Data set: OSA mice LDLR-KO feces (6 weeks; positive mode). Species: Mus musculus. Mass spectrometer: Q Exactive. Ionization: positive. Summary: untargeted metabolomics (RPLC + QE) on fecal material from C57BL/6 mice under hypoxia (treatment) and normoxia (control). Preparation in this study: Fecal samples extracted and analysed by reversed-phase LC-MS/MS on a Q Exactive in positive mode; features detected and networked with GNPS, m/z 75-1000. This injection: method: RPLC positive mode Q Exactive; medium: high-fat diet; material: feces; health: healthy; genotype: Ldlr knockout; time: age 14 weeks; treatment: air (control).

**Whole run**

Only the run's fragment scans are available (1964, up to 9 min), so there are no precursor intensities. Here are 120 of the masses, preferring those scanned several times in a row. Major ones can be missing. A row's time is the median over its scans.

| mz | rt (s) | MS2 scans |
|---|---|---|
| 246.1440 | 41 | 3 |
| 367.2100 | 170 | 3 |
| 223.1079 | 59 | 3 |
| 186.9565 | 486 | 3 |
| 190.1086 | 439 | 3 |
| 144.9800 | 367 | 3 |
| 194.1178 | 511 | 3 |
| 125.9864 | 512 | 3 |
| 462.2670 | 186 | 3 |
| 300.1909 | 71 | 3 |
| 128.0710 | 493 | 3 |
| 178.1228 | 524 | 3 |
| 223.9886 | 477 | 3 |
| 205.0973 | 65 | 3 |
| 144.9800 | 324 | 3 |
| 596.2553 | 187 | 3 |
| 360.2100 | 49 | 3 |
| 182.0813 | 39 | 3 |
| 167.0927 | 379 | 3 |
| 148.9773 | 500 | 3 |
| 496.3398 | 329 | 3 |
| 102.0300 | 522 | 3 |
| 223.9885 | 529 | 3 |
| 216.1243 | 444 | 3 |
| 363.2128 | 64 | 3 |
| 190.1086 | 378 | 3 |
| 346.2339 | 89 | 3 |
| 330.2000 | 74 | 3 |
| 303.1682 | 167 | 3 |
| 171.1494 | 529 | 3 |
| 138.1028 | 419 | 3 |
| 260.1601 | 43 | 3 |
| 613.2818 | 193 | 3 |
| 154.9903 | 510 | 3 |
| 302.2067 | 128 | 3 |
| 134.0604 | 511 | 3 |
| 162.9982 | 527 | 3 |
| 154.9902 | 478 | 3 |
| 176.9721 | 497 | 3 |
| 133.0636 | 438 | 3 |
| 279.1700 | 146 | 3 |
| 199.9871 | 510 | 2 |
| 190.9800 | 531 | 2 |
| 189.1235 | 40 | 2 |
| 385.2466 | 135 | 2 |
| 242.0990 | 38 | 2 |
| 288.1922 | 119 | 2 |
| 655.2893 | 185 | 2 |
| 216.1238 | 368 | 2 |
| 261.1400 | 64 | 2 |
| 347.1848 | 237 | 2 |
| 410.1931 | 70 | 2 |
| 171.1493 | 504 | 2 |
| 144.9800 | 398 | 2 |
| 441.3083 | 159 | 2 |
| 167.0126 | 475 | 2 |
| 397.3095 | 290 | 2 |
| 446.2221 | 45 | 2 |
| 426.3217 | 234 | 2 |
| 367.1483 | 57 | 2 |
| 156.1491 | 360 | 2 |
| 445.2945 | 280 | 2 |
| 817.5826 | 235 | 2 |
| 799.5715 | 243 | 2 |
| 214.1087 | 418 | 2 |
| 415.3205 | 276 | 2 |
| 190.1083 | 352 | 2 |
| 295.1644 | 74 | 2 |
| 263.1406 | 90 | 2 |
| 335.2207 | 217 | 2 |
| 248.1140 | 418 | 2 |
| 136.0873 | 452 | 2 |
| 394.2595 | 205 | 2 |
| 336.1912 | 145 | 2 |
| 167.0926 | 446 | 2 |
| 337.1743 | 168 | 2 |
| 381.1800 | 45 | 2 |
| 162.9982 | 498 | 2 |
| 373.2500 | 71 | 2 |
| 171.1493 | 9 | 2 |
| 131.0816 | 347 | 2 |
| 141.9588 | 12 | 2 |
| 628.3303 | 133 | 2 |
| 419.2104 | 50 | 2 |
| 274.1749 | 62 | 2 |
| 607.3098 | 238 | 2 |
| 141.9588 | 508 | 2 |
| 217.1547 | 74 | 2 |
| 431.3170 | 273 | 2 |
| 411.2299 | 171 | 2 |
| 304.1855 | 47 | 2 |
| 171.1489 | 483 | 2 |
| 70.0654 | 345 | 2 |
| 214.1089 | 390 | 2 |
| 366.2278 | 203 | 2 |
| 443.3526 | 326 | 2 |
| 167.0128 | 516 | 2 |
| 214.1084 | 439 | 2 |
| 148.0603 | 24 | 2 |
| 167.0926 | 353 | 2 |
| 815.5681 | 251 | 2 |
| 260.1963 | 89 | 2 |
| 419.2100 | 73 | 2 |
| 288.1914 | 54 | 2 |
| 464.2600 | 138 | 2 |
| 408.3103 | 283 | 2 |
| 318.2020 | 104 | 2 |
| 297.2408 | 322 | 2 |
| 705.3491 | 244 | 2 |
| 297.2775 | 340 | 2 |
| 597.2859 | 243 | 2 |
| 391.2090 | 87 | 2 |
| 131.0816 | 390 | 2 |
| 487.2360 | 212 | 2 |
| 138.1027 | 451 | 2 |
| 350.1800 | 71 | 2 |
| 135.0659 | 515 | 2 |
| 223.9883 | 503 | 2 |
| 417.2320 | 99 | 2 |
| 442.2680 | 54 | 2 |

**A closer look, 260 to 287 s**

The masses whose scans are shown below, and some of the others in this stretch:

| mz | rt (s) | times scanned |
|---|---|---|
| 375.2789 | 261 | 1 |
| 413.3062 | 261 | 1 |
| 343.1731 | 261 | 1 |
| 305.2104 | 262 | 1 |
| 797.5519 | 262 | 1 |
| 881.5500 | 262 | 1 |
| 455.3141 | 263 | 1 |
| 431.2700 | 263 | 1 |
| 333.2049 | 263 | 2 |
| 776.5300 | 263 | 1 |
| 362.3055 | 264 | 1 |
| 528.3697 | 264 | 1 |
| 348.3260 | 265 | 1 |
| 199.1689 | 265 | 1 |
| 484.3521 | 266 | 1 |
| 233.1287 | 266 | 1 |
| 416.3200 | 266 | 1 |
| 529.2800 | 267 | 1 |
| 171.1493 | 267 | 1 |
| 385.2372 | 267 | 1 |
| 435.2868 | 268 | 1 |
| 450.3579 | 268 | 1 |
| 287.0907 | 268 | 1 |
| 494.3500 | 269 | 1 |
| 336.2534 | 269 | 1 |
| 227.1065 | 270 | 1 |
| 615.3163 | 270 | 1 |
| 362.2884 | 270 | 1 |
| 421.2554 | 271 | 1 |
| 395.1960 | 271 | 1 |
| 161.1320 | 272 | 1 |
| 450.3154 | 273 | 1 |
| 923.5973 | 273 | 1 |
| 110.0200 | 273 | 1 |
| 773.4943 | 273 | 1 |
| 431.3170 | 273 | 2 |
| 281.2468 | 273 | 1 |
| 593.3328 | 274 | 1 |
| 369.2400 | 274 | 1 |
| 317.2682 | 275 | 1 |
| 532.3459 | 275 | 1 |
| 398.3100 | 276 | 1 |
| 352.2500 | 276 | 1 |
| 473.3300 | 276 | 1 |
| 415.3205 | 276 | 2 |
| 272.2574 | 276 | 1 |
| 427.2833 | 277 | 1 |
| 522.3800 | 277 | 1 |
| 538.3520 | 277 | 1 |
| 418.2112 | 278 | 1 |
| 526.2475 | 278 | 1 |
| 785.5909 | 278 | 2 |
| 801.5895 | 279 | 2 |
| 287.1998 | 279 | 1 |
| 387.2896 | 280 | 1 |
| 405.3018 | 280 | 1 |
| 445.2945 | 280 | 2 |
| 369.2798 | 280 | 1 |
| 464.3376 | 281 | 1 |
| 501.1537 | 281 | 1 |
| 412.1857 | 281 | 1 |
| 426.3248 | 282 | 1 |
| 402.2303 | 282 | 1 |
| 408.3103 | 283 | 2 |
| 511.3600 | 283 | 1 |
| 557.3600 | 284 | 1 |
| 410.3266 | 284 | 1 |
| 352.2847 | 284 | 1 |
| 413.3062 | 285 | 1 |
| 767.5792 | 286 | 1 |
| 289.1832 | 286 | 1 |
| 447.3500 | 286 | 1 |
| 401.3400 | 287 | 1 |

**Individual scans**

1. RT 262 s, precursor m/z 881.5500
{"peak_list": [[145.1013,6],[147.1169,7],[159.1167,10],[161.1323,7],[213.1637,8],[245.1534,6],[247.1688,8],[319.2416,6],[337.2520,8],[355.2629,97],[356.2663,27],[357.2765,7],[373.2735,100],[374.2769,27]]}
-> By mass alone: 161.1323 C12H17+, 159.1167 C12H15+, 147.1169 C11H15+, 145.1013 C11H13+.

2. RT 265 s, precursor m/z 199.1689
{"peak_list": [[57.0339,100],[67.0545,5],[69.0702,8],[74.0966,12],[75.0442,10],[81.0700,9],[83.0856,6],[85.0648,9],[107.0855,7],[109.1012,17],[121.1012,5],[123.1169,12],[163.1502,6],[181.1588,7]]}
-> C12H23O2+; most likely C12H22O2 as [M+H]+. No structure assigned.
Assigned peaks:
- 181.1588 C12H21O+ (H2O lost)
- 123.1169 C9H15+ (C3H8O2 lost)
- 121.1012 C9H13+
- 109.1012 C8H13+ (C4H10O2 lost)
- 107.0855 C8H11+
- 85.0648 C5H9O+
- 83.0856 C6H11+
- 81.0700 C6H9+
- 75.0442 C3H7O2+
- 69.0702 C5H9+
- 67.0545 C5H7+
- 57.0339 C3H5O+

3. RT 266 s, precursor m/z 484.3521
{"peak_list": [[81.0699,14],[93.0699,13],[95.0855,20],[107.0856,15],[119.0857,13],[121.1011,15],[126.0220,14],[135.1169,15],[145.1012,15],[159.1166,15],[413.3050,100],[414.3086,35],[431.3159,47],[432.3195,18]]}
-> By mass alone: 159.1166 C12H15+, 145.1012 C11H13+, 135.1169 C10H15+, 121.1011 C9H13+, 119.0857 C9H11+, 107.0856 C8H11+, 95.0855 C7H11+, 93.0699 C7H9+, 81.0699 C6H9+. Ranked ion formulas (unconfirmed): C29H46N3O3+, score 0.11.

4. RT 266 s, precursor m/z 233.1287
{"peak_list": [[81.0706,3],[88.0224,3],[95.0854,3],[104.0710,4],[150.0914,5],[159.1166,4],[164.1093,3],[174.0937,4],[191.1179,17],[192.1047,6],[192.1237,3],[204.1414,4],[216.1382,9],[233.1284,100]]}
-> Composition C13H17N2O2+; not identified further. A better scan would help confirm this.

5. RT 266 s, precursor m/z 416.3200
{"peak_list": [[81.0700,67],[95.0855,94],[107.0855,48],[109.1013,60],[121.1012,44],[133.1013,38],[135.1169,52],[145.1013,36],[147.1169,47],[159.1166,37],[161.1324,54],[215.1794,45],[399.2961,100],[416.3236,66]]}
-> Precursor loses NH3 to 399.2961. By mass alone: 161.1324 C12H17+, 159.1166 C12H15+, 147.1169 C11H15+, 145.1013 C11H13+, 135.1169 C10H15+, 133.1013 C10H13+, 121.1012 C9H13+, 109.1013 C8H13+, 107.0855 C8H11+, 95.0855 C7H11+, 81.0700 C6H9+.

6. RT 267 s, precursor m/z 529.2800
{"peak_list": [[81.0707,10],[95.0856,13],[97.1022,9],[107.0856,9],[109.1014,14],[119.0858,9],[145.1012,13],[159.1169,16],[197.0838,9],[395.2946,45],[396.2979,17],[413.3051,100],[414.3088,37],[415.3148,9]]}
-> Composition C27H45O8S+; not identified further.

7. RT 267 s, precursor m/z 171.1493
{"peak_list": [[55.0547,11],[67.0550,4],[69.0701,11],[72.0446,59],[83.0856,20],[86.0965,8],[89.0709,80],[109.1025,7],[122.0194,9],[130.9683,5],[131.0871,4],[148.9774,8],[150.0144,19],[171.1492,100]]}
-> Tentatively 3-Cyclohexyl-1,1-dimethylurea, CN(C)C(=O)NC1CCCCC1 (C9H18N2O, [M+H]+).
Ranked candidates for C9H18N2O [M+H]+:
- 3-Cyclohexyl-1,1-dimethylurea, CN(C)C(=O)NC1CCCCC1, p=0.62
- none of these, p=0.38
Assigned peaks:
- 171.1492 C9H19N2O+ precursor
- 89.0709 C3H9N2O+ (C6H10 lost)
- 86.0965 C5H12N+ (C4H7NO lost)
- 83.0856 C6H11+ (C3H8N2O lost)
- 72.0446 C3H6NO+ (C6H13N lost)
- 69.0701 C5H9+
- 67.0550 C5H7+
- 55.0547 C4H7+

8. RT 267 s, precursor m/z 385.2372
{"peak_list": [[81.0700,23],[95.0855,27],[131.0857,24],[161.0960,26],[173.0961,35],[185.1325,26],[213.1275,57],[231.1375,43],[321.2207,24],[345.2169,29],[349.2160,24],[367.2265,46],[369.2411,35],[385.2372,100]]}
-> Composition C24H33O4+; not identified further.
Assigned peaks:
- 385.2372 C24H33O4+ precursor
- 367.2265 C24H31O3+ (H2O lost)
- 349.2160 C24H29O2+ (2 H2O lost)
- 321.2207 C23H29O+ (CH2O2 + H2O lost)
- 231.1375 C15H19O2+
- 213.1275 C15H17O+
- 185.1325 C14H17+
- 173.0961 C12H13O+
- 161.0960 C11H13O+
- 131.0857 C10H11+
- 95.0855 C7H11+
- 81.0700 C6H9+

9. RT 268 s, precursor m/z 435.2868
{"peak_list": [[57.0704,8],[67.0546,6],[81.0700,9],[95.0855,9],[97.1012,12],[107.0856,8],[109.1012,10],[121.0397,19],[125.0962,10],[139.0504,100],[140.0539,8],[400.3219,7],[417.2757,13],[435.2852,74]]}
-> C24H39N2O5+; most likely C24H38N2O5 as [M+H]+. No structure assigned.
Assigned peaks:
- 435.2852 C24H39N2O5+ precursor
- 417.2757 C24H37N2O4+ (H2O lost)
- 139.0504 C6H7N2O2+
- 125.0962 C8H13O+
- 121.0397 C6H5N2O+
- 109.1012 C8H13+
- 107.0856 C8H11+
- 97.1012 C7H13+
- 95.0855 C7H11+
- 81.0700 C6H9+
- 67.0546 C5H7+
- 57.0704 C4H9+

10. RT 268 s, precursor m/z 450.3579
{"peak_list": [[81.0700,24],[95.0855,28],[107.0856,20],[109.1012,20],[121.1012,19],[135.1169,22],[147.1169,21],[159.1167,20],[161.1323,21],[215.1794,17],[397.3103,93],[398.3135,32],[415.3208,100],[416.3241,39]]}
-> C27H48NO4+; most likely C27H44O4 as [M+NH4]+. No structure assigned. Class: Steroids and steroid derivatives.
Ranked candidates for C27H44O4 [M+NH4]+:
- 3beta,7alpha-Dihydroxy-5-cholestenoate, CC(CCCC(C)C1CCC2C3C(O)C=C4CC(O)CCC4(C)C3CCC12C)C(=O)O, p=0.17
- CC(CCCC(C)C1CCC2C3=CCC4CC(O)CCC4(C)C3CC(O)C21C)C(=O)O (in silico), p=0.03
- none of these, p=0.80
Assigned peaks:
- 415.3208 C27H43O3+ (H2O + NH3 lost)
- 397.3103 C27H41O2+ (2 H2O + NH3 lost)
- 215.1794 C16H23+
- 161.1323 C12H17+
- 159.1167 C12H15+
- 147.1169 C11H15+
- 135.1169 C10H15+
- 121.1012 C9H13+
- 109.1012 C8H13+
- 107.0856 C8H11+
- 95.0855 C7H11+
- 81.0700 C6H9+

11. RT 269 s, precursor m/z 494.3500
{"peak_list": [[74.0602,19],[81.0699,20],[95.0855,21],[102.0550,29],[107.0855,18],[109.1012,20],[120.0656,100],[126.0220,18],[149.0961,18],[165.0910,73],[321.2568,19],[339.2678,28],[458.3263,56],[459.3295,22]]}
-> Tentative: Thr-UDCA (C28H47NO6, [M+H]+), CC(O)C(NC(=O)CCC(C)C1CCC2C3C(O)CC4CC(O)CCC4(C)C3CCC12C)C(=O)O, or a close isomer. Alternative with the same formula: Thr-HDCA (CC(O)C(NC(=O)CCC(C)C1CCC2C3CC(O)C4CC(O)CCC4(C)C3CCC12C)C(=O)O).
Assigned peaks:
- 458.3263 C28H44NO4+ (2 H2O lost)
- 120.0656 C4H10NO3+
- 109.1012 C8H13+
- 107.0855 C8H11+
- 102.0550 C4H8NO2+
- 95.0855 C7H11+
- 81.0699 C6H9+

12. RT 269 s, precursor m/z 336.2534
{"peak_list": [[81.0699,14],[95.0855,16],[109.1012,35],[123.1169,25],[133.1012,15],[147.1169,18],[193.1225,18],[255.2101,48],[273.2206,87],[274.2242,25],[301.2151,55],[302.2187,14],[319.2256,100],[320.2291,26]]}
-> Composition C20H34NO3+; not identified further. Class: Prenol lipids.
Assigned peaks:
- 319.2256 C20H31O3+ (NH3 lost)
- 301.2151 C20H29O2+ (H2O + NH3 lost)
- 273.2206 C19H29O+ (CH5NO2 lost)
- 255.2101 C19H27+
- 193.1225 C12H17O2+
- 147.1169 C11H15+
- 133.1012 C10H13+
- 123.1169 C9H15+
- 109.1012 C8H13+
- 95.0855 C7H11+
- 81.0699 C6H9+

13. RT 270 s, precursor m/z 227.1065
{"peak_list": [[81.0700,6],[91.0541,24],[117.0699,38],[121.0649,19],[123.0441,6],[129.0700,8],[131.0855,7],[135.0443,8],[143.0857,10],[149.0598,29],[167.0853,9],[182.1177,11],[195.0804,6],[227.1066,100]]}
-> Tentatively Pinosylvin methyl ether, COc1cc(O)cc(C=Cc2ccccc2)c1 (C15H14O2, [M+H]+).
Ranked candidates for C15H14O2 [M+H]+:
- Pinosylvin methyl ether, COc1cc(O)cc(C=Cc2ccccc2)c1, p=0.55
- C=C1C(OC)=CC(=O)C1C=Cc1ccccc1, p=0.04
- 5-methoxy-2-[(E)-2-phenylethenyl]phenol, COc1ccc(C=Cc2ccccc2)c(O)c1, p=0.03
- none of these, p=0.38
Assigned peaks:
- 227.1066 C15H15O2+ precursor
- 195.0804 C14H11O+ (CH4O lost)
- 167.0853 C13H11+ (C2H4O2 lost)
- 149.0598 C9H9O2+ (C6H6 lost)
- 143.0857 C11H11+ (C4H4O2 lost)
- 135.0443 C8H7O2+ (C7H8 lost)
- 131.0855 C10H11+ (C5H4O2 lost)
- 129.0700 C10H9+ (C5H6O2 lost)
- 123.0441 C7H7O2+
- 121.0649 C8H9O+
- 117.0699 C9H9+
- 91.0541 C7H7+
- 81.0700 C6H9+

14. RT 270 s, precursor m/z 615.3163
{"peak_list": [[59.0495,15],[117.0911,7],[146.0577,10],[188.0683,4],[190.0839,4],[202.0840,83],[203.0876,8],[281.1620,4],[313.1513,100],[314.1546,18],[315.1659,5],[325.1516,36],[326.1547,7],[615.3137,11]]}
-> Likely Urobilinogen, CCC1=C(C)C(Cc2[nH]c(Cc3[nH]c(CC4NC(=O)C(C)=C4CC)c(C)c3CCC(=O)O)c(CCC(=O)O)c2C)NC1=O (C33H44N4O6, [M+Na]+). Class: Tetrapyrroles and derivatives.
Ranked candidates for C33H44N4O6 [M+Na]+:
- Urobilinogen, CCC1=C(C)C(Cc2[nH]c(Cc3[nH]c(CC4NC(=O)C(C)=C4CC)c(C)c3CCC(=O)O)c(CCC(=O)O)c2C)NC1=O, p=0.71
- CCC1=C(C)C(Cc2[nH]c(Cc3[nH]c(CC4NC(=O)C(CC)=C4C)c(C)c3CCC(=O)O)c(CCC(=O)O)c2C)NC1=O, p=0.08
- none of these, p=0.21
Assigned peaks:
- 615.3137 C33H44N4NaO6+ precursor
- 202.0840 C10H13NNaO2+
- 190.0839 C9H13NNaO2+
- 146.0577 C7H9NNaO+
- 117.0911 C6H13O2+
- 59.0495 C3H7O+

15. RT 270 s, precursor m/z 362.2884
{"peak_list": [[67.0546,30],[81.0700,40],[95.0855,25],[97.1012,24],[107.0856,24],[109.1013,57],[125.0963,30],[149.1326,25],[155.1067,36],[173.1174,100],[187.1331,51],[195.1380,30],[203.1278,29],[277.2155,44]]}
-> C19H40NO5+; most likely C19H36O5 as [M+NH4]+. No structure assigned. Class: Fatty Acyls.
Assigned peaks:
- 277.2155 C18H29O2+
- 203.1278 C10H19O4+
- 195.1380 C12H19O2+
- 187.1331 C10H19O3+
- 173.1174 C9H17O3+
- 155.1067 C9H15O2+
- 149.1326 C11H17+
- 125.0963 C8H13O+
- 109.1013 C8H13+
- 107.0856 C8H11+
- 97.1012 C7H13+
- 95.0855 C7H11+
- 81.0700 C6H9+
- 67.0546 C5H7+

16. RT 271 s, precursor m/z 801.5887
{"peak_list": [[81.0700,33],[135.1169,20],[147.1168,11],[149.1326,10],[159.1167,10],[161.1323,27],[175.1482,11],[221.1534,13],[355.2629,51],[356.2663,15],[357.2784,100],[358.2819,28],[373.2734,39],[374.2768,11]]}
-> By mass alone: 161.1323 C12H17+, 159.1167 C12H15+, 149.1326 C11H17+, 147.1168 C11H15+, 135.1169 C10H15+, 81.0700 C6H9+.

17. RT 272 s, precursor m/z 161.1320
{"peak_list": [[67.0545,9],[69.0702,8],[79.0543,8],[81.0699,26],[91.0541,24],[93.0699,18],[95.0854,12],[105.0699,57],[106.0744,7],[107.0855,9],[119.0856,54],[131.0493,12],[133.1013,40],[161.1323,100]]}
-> Composition C12H17+; not identified further.
Assigned peaks:
- 161.1323 C12H17+ precursor
- 133.1013 C10H13+ (C2H4 lost)
- 119.0856 C9H11+ (C3H6 lost)
- 107.0855 C8H11+ (C4H6 lost)
- 105.0699 C8H9+ (C4H8 lost)
- 95.0854 C7H11+ (C5H6 lost)
- 93.0699 C7H9+ (C5H8 lost)
- 91.0541 C7H7+ (C5H10 lost)
- 81.0699 C6H9+ (C6H8 lost)
- 79.0543 C6H7+ (C6H10 lost)
- 69.0702 C5H9+ (C7H8 lost)
- 67.0545 C5H7+ (C7H10 lost)

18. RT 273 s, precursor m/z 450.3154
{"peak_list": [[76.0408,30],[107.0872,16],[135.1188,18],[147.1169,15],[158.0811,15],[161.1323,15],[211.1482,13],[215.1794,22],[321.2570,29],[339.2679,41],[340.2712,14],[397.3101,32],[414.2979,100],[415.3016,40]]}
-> By mass alone: 161.1323 C12H17+, 147.1169 C11H15+.

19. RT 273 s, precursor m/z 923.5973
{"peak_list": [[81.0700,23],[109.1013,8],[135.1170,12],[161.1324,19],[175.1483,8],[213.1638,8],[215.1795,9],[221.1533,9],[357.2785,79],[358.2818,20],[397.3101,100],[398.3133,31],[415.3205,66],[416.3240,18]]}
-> By mass alone: 161.1324 C12H17+, 135.1170 C10H15+, 109.1013 C8H13+, 81.0700 C6H9+.

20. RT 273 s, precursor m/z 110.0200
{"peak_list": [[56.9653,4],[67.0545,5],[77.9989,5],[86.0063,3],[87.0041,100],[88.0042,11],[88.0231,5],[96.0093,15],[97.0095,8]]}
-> Reads as inorganic or metal-containing ion. A better scan would help confirm this.

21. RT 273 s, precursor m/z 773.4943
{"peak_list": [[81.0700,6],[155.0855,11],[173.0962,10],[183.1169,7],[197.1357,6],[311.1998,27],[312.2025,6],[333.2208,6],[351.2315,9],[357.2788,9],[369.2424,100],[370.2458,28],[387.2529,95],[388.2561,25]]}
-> Best ion formula, uncertain: C48H69O8+.
Assigned peaks:
- 387.2529 C24H35O4+
- 369.2424 C24H33O3+
- 357.2788 C24H37O2+
- 351.2315 C24H31O2+
- 333.2208 C24H29O+
- 311.1998 C21H27O2+
- 183.1169 C14H15+
- 173.0962 C12H13O+
- 155.0855 C12H11+
- 81.0700 C6H9+

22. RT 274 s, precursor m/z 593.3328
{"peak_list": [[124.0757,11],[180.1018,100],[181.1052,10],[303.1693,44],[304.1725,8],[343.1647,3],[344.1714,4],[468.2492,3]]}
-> Elutes with scan 14, and together they fit one molecule, C33H44N4O6, as [M+Na]+ there and [M+H]+ here. Tentatively Urobilinogen, CCC1=C(C)C(Cc2[nH]c(Cc3[nH]c(CC4NC(=O)C(C)=C4CC)c(C)c3CCC(=O)O)c(CCC(=O)O)c2C)NC1=O (C33H44N4O6, [M+H]+). Class: Tetrapyrroles and derivatives.
Ranked candidates for C33H44N4O6 [M+H]+:
- Urobilinogen, CCC1=C(C)C(Cc2[nH]c(Cc3[nH]c(CC4NC(=O)C(C)=C4CC)c(C)c3CCC(=O)O)c(CCC(=O)O)c2C)NC1=O, p=0.65
- CCC1=C(C)C(Cc2[nH]c(Cc3[nH]c(CC4NC(=O)C(CC)=C4C)c(C)c3CCC(=O)O)c(CCC(=O)O)c2C)NC1=O, p=0.06
- none of these, p=0.29
Assigned peaks:
- 303.1693 C17H23N2O3+
- 180.1018 C10H14NO2+
- 124.0757 C7H10NO+

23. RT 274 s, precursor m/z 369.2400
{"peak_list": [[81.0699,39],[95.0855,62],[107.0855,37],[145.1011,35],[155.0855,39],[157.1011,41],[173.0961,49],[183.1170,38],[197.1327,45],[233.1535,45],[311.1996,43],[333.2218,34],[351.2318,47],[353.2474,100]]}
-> Precursor loses H2O to 351.2318. Ranked ion formulas (unconfirmed): C24H33O3+, score 0.74; C22H34NaO3+, score 0.22. Under C24H33O3+: assigned ions: 351.2318 C24H31O2+, 333.2218 C24H29O+, 311.1996 C21H27O2+, 233.1535 C15H21O2+, 197.1327 C15H17+, 183.1170 C14H15+, 173.0961 C12H13O+, 157.1011 C12H13+, 155.0855 C12H11+, 145.1011 C11H13+, 107.0855 C8H11+, 95.0855 C7H11+, 81.0699 C6H9+.

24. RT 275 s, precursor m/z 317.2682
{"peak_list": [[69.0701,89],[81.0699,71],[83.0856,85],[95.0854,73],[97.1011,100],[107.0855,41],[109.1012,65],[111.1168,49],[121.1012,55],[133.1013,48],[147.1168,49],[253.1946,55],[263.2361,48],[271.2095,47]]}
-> C18H37O4+; most likely C18H36O4 as [M+H]+. No structure assigned. Class: Fatty Acyls.
Assigned peaks:
- 263.2361 C18H31O+ (3 H2O lost)
- 147.1168 C11H15+
- 133.1013 C10H13+
- 121.1012 C9H13+
- 111.1168 C8H15+
- 109.1012 C8H13+
- 107.0855 C8H11+
- 97.1011 C7H13+
- 95.0854 C7H11+
- 83.0856 C6H11+
- 81.0699 C6H9+
- 69.0701 C5H9+

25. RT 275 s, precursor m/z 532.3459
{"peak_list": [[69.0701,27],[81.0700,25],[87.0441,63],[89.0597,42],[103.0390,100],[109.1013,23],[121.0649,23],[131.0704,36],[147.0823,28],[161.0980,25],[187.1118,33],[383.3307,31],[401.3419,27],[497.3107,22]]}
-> Precursor loses H2O + NH3 to 497.3107. By mass alone: 109.1013 C8H13+, 103.0390 C4H7O3+, 89.0597 C4H9O2+, 87.0441 C4H7O2+, 81.0700 C6H9+, 69.0701 C5H9+. Commonly read as 89.0597 (polyethylene glycol unit), though other structures fit.

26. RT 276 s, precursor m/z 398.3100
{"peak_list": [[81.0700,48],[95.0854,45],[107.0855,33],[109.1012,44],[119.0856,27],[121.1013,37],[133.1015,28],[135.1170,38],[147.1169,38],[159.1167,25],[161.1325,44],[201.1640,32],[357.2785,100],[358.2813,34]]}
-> By mass alone: 161.1325 C12H17+, 159.1167 C12H15+, 147.1169 C11H15+, 135.1170 C10H15+, 133.1015 C10H13+, 121.1013 C9H13+, 119.0856 C9H11+, 109.1012 C8H13+, 107.0855 C8H11+, 95.0854 C7H11+, 81.0700 C6H9+.

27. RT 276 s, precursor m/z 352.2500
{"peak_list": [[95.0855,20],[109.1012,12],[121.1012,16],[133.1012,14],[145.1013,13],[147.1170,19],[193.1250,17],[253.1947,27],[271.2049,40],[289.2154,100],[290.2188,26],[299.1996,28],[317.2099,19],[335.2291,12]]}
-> C20H34NO4+; most likely C20H30O4 as [M+NH4]+. No structure assigned.
Assigned peaks:
- 317.2099 C20H29O3+ (H2O + NH3 lost)
- 299.1996 C20H27O2+ (2 H2O + NH3 lost)
- 289.2154 C19H29O2+ (CH5NO2 lost)
- 271.2049 C19H27O+
- 253.1947 C19H25+
- 147.1170 C11H15+
- 145.1013 C11H13+
- 133.1012 C10H13+
- 121.1012 C9H13+
- 109.1012 C8H13+
- 95.0855 C7H11+

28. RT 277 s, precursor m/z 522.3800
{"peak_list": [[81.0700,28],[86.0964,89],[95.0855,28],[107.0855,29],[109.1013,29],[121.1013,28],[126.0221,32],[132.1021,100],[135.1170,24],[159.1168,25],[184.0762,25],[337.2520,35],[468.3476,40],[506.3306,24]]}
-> C30H52NO6+; most likely C30H51NO6 as [M+H]+. No structure assigned. Class: Steroids and steroid derivatives.
Ranked candidates for C30H51NO6 [M+H]+:
- CC(C)CC(NC(=O)CCC(C)C1CCC2C3C(O)C(O)C4CC(O)CCC4(C)C3CCC12C)C(=O)O (in silico), p=0.20
- Ile/Leu-gMCA, CCC(C)C(NC(=O)CCC(C)C1CCC2C3C(O)C(O)C4CC(O)CCC4(C)C3CCC12C)C(=O)O (in silico), p=0.03
- none of these, p=0.77
Assigned peaks:
- 468.3476 C30H46NO3+ (3 H2O lost)
- 184.0762 C12H10NO+
- 159.1168 C12H15+
- 135.1170 C10H15+
- 132.1021 C6H14NO2+
- 121.1013 C9H13+
- 109.1013 C8H13+
- 107.0855 C8H11+
- 95.0855 C7H11+
- 86.0964 C5H12N+
- 81.0700 C6H9+

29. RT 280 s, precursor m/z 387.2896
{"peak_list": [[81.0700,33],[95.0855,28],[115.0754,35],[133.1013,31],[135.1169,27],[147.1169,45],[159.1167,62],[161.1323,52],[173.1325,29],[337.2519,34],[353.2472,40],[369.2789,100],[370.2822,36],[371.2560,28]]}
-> Composition C25H39O3+; not identified further. Class: Steroids and steroid derivatives.
Assigned peaks:
- 371.2560 C24H35O3+ (CH4 lost)
- 369.2789 C25H37O2+ (H2O lost)
- 353.2472 C24H33O2+
- 337.2519 C24H33O+
- 173.1325 C13H17+
- 161.1323 C12H17+
- 159.1167 C12H15+
- 147.1169 C11H15+
- 135.1169 C10H15+
- 133.1013 C10H13+
- 115.0754 C6H11O2+
- 95.0855 C7H11+
- 81.0700 C6H9+

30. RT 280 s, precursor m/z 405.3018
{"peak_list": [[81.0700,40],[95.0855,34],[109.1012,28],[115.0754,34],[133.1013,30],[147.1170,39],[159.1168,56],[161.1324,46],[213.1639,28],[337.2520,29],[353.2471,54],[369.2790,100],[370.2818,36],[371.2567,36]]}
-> Composition C25H41O4+; not identified further. Class: Steroids and steroid derivatives.
Assigned peaks:
- 371.2567 C24H35O3+
- 369.2790 C25H37O2+ (2 H2O lost)
- 353.2471 C24H33O2+
- 337.2520 C24H33O+
- 213.1639 C16H21+
- 161.1324 C12H17+
- 159.1168 C12H15+
- 147.1170 C11H15+
- 133.1013 C10H13+
- 115.0754 C6H11O2+
- 109.1012 C8H13+
- 95.0855 C7H11+
- 81.0700 C6H9+

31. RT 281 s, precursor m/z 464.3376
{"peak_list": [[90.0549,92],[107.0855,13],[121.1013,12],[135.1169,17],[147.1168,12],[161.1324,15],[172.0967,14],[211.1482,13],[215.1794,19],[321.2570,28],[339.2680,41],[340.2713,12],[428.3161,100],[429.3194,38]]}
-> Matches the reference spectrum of Ala-DCA. Formula C27H45NO5, ion [M+H]+, structure CC(NC(=O)CCC(C)C1CCC2C3CCC4CC(O)CCC4(C)C3CC(O)C12C)C(=O)O. The spectrum does not separate it from Alanine conjugated chenodeoxycholic acid (CC(NC(=O)CCC(C)C1CCC2C3C(O)CC4CC(O)CCC4(C)C3CCC12C)C(=O)O).
Assigned peaks:
- 428.3161 C27H42NO3+ (2 H2O lost)
- 339.2680 C24H35O+
- 321.2570 C24H33+
- 215.1794 C16H23+
- 211.1482 C16H19+
- 172.0967 C8H14NO3+
- 161.1324 C12H17+
- 147.1168 C11H15+
- 135.1169 C10H15+
- 121.1013 C9H13+
- 107.0855 C8H11+
- 90.0549 C3H8NO2+

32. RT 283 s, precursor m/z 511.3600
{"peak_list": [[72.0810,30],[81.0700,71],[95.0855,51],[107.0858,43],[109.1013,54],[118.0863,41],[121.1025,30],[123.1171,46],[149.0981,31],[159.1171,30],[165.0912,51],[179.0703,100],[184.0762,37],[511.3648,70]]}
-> By mass alone: 159.1171 C12H15+, 123.1171 C9H15+, 118.0863 C5H12NO2+, 109.1013 C8H13+, 107.0858 C8H11+, 95.0855 C7H11+, 81.0700 C6H9+, 72.0810 C4H10N+.

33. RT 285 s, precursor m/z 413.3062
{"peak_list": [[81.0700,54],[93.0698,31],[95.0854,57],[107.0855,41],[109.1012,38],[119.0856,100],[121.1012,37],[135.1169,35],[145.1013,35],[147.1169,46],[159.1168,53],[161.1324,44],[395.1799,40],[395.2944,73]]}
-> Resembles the [M+H-H2O]+ spectrum of Asiatic Acid (CC1CCC2(C(=O)O)CCC3(C)C(=CCC4C5(C)CC(O)C(O)C(C)(CO)C5CCC43C)C2C1C, m/z 471.3469); the precursor differs by -C3H6O. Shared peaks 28, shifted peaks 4. That gives C27H41O3+. The formula is firmer than the structure.
Assigned peaks:
- 395.2944 C27H39O2+ (H2O lost)
- 161.1324 C12H17+
- 159.1168 C12H15+
- 147.1169 C11H15+
- 145.1013 C11H13+
- 135.1169 C10H15+
- 121.1012 C9H13+
- 119.0856 C9H11+
- 109.1012 C8H13+
- 107.0855 C8H11+
- 95.0854 C7H11+
- 93.0698 C7H9+
- 81.0700 C6H9+

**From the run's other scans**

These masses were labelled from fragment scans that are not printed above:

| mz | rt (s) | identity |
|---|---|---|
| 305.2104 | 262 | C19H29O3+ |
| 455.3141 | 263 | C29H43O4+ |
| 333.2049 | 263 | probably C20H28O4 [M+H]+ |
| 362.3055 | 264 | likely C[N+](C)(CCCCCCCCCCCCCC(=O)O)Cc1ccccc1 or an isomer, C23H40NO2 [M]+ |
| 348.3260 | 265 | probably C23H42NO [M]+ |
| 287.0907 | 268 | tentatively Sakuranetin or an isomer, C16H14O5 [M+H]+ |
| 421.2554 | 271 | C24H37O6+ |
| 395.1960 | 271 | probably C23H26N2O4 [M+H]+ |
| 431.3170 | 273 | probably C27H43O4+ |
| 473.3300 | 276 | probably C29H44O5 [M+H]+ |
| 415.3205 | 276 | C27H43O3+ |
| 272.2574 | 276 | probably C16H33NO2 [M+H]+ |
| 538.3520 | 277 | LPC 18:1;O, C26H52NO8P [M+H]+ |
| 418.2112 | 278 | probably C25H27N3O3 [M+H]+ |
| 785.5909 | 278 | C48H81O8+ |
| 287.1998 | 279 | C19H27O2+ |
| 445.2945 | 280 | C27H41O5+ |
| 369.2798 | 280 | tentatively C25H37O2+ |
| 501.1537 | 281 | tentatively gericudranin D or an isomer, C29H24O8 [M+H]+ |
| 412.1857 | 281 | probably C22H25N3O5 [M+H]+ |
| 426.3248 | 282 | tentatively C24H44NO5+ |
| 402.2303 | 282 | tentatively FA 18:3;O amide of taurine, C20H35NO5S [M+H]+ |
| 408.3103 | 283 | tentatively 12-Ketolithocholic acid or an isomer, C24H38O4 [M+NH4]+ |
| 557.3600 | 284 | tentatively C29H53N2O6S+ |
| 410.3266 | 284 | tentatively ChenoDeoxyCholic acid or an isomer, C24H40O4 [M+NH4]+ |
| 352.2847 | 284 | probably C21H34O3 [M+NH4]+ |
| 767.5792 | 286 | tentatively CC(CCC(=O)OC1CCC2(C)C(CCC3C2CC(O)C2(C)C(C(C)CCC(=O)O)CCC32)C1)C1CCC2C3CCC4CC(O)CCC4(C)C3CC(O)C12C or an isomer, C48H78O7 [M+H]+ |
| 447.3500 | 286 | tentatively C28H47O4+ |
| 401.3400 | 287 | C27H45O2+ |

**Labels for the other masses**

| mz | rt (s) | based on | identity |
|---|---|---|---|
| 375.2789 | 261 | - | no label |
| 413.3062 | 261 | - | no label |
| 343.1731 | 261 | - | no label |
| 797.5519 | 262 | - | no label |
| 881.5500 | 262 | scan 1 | no label |
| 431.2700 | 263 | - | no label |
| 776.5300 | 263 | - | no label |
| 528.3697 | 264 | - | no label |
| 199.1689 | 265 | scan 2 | probably C12H22O2 [M+H]+ |
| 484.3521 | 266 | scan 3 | no label |
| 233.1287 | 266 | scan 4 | probably C13H17N2O2+ |
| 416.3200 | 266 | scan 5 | no label |
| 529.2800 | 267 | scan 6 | probably C27H45O8S+ |
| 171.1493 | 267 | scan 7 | tentatively 3-Cyclohexyl-1,1-dimethylurea, C9H18N2O [M+H]+ |
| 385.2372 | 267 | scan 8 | C24H33O4+ |
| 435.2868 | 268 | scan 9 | probably C24H38N2O5 [M+H]+ |
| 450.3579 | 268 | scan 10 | probably C27H44O4 [M+NH4]+ |
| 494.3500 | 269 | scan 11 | tentatively Thr-UDCA or an isomer, C28H47NO6 [M+H]+ |
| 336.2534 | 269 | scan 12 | C20H34NO3+ |
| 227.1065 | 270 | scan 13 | tentatively Pinosylvin methyl ether, C15H14O2 [M+H]+ |
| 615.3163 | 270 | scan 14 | likely Urobilinogen, C33H44N4O6 [M+Na]+ |
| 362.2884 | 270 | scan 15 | probably C19H36O5 [M+NH4]+ |
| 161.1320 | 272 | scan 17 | C12H17+ |
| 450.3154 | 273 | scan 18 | no label |
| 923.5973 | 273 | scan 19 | no label |
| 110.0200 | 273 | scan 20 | probably an inorganic or metal-containing ion |
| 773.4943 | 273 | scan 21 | tentatively C48H69O8+ |
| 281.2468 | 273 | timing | probably [M+H-2H2O]+ of the molecule that gives 317.2682 (C18H36O4) |
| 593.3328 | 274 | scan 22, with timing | probably [M+H]+ of the molecule that gives 615.3163 (likely Urobilinogen) |
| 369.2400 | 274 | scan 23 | no label |
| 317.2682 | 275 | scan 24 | probably C18H36O4 [M+H]+ |
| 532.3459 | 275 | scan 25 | no label |
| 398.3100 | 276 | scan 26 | no label |
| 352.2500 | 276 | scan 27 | probably C20H30O4 [M+NH4]+ |
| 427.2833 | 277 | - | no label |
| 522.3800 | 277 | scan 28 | probably C30H51NO6 [M+H]+ |
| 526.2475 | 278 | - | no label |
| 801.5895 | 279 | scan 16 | no label |
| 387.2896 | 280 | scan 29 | C25H39O3+ |
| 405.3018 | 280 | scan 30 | C25H41O4+ |
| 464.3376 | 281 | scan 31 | putatively Ala-DCA or an isomer, C27H45NO5 [M+H]+ |
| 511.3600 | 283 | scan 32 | no label |
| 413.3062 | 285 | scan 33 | C27H41O3+ |
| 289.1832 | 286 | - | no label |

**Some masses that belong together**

- At 270 s, 2 masses probably come from one molecule, likely Urobilinogen (C33H44N4O6): 615.3163 [M+Na]+ and 593.3328 [M+H]+.
- At 275 s, 2 masses probably come from one molecule, C18H36O4: 317.2682 [M+H]+ and 281.2468 [M+H-2H2O]+.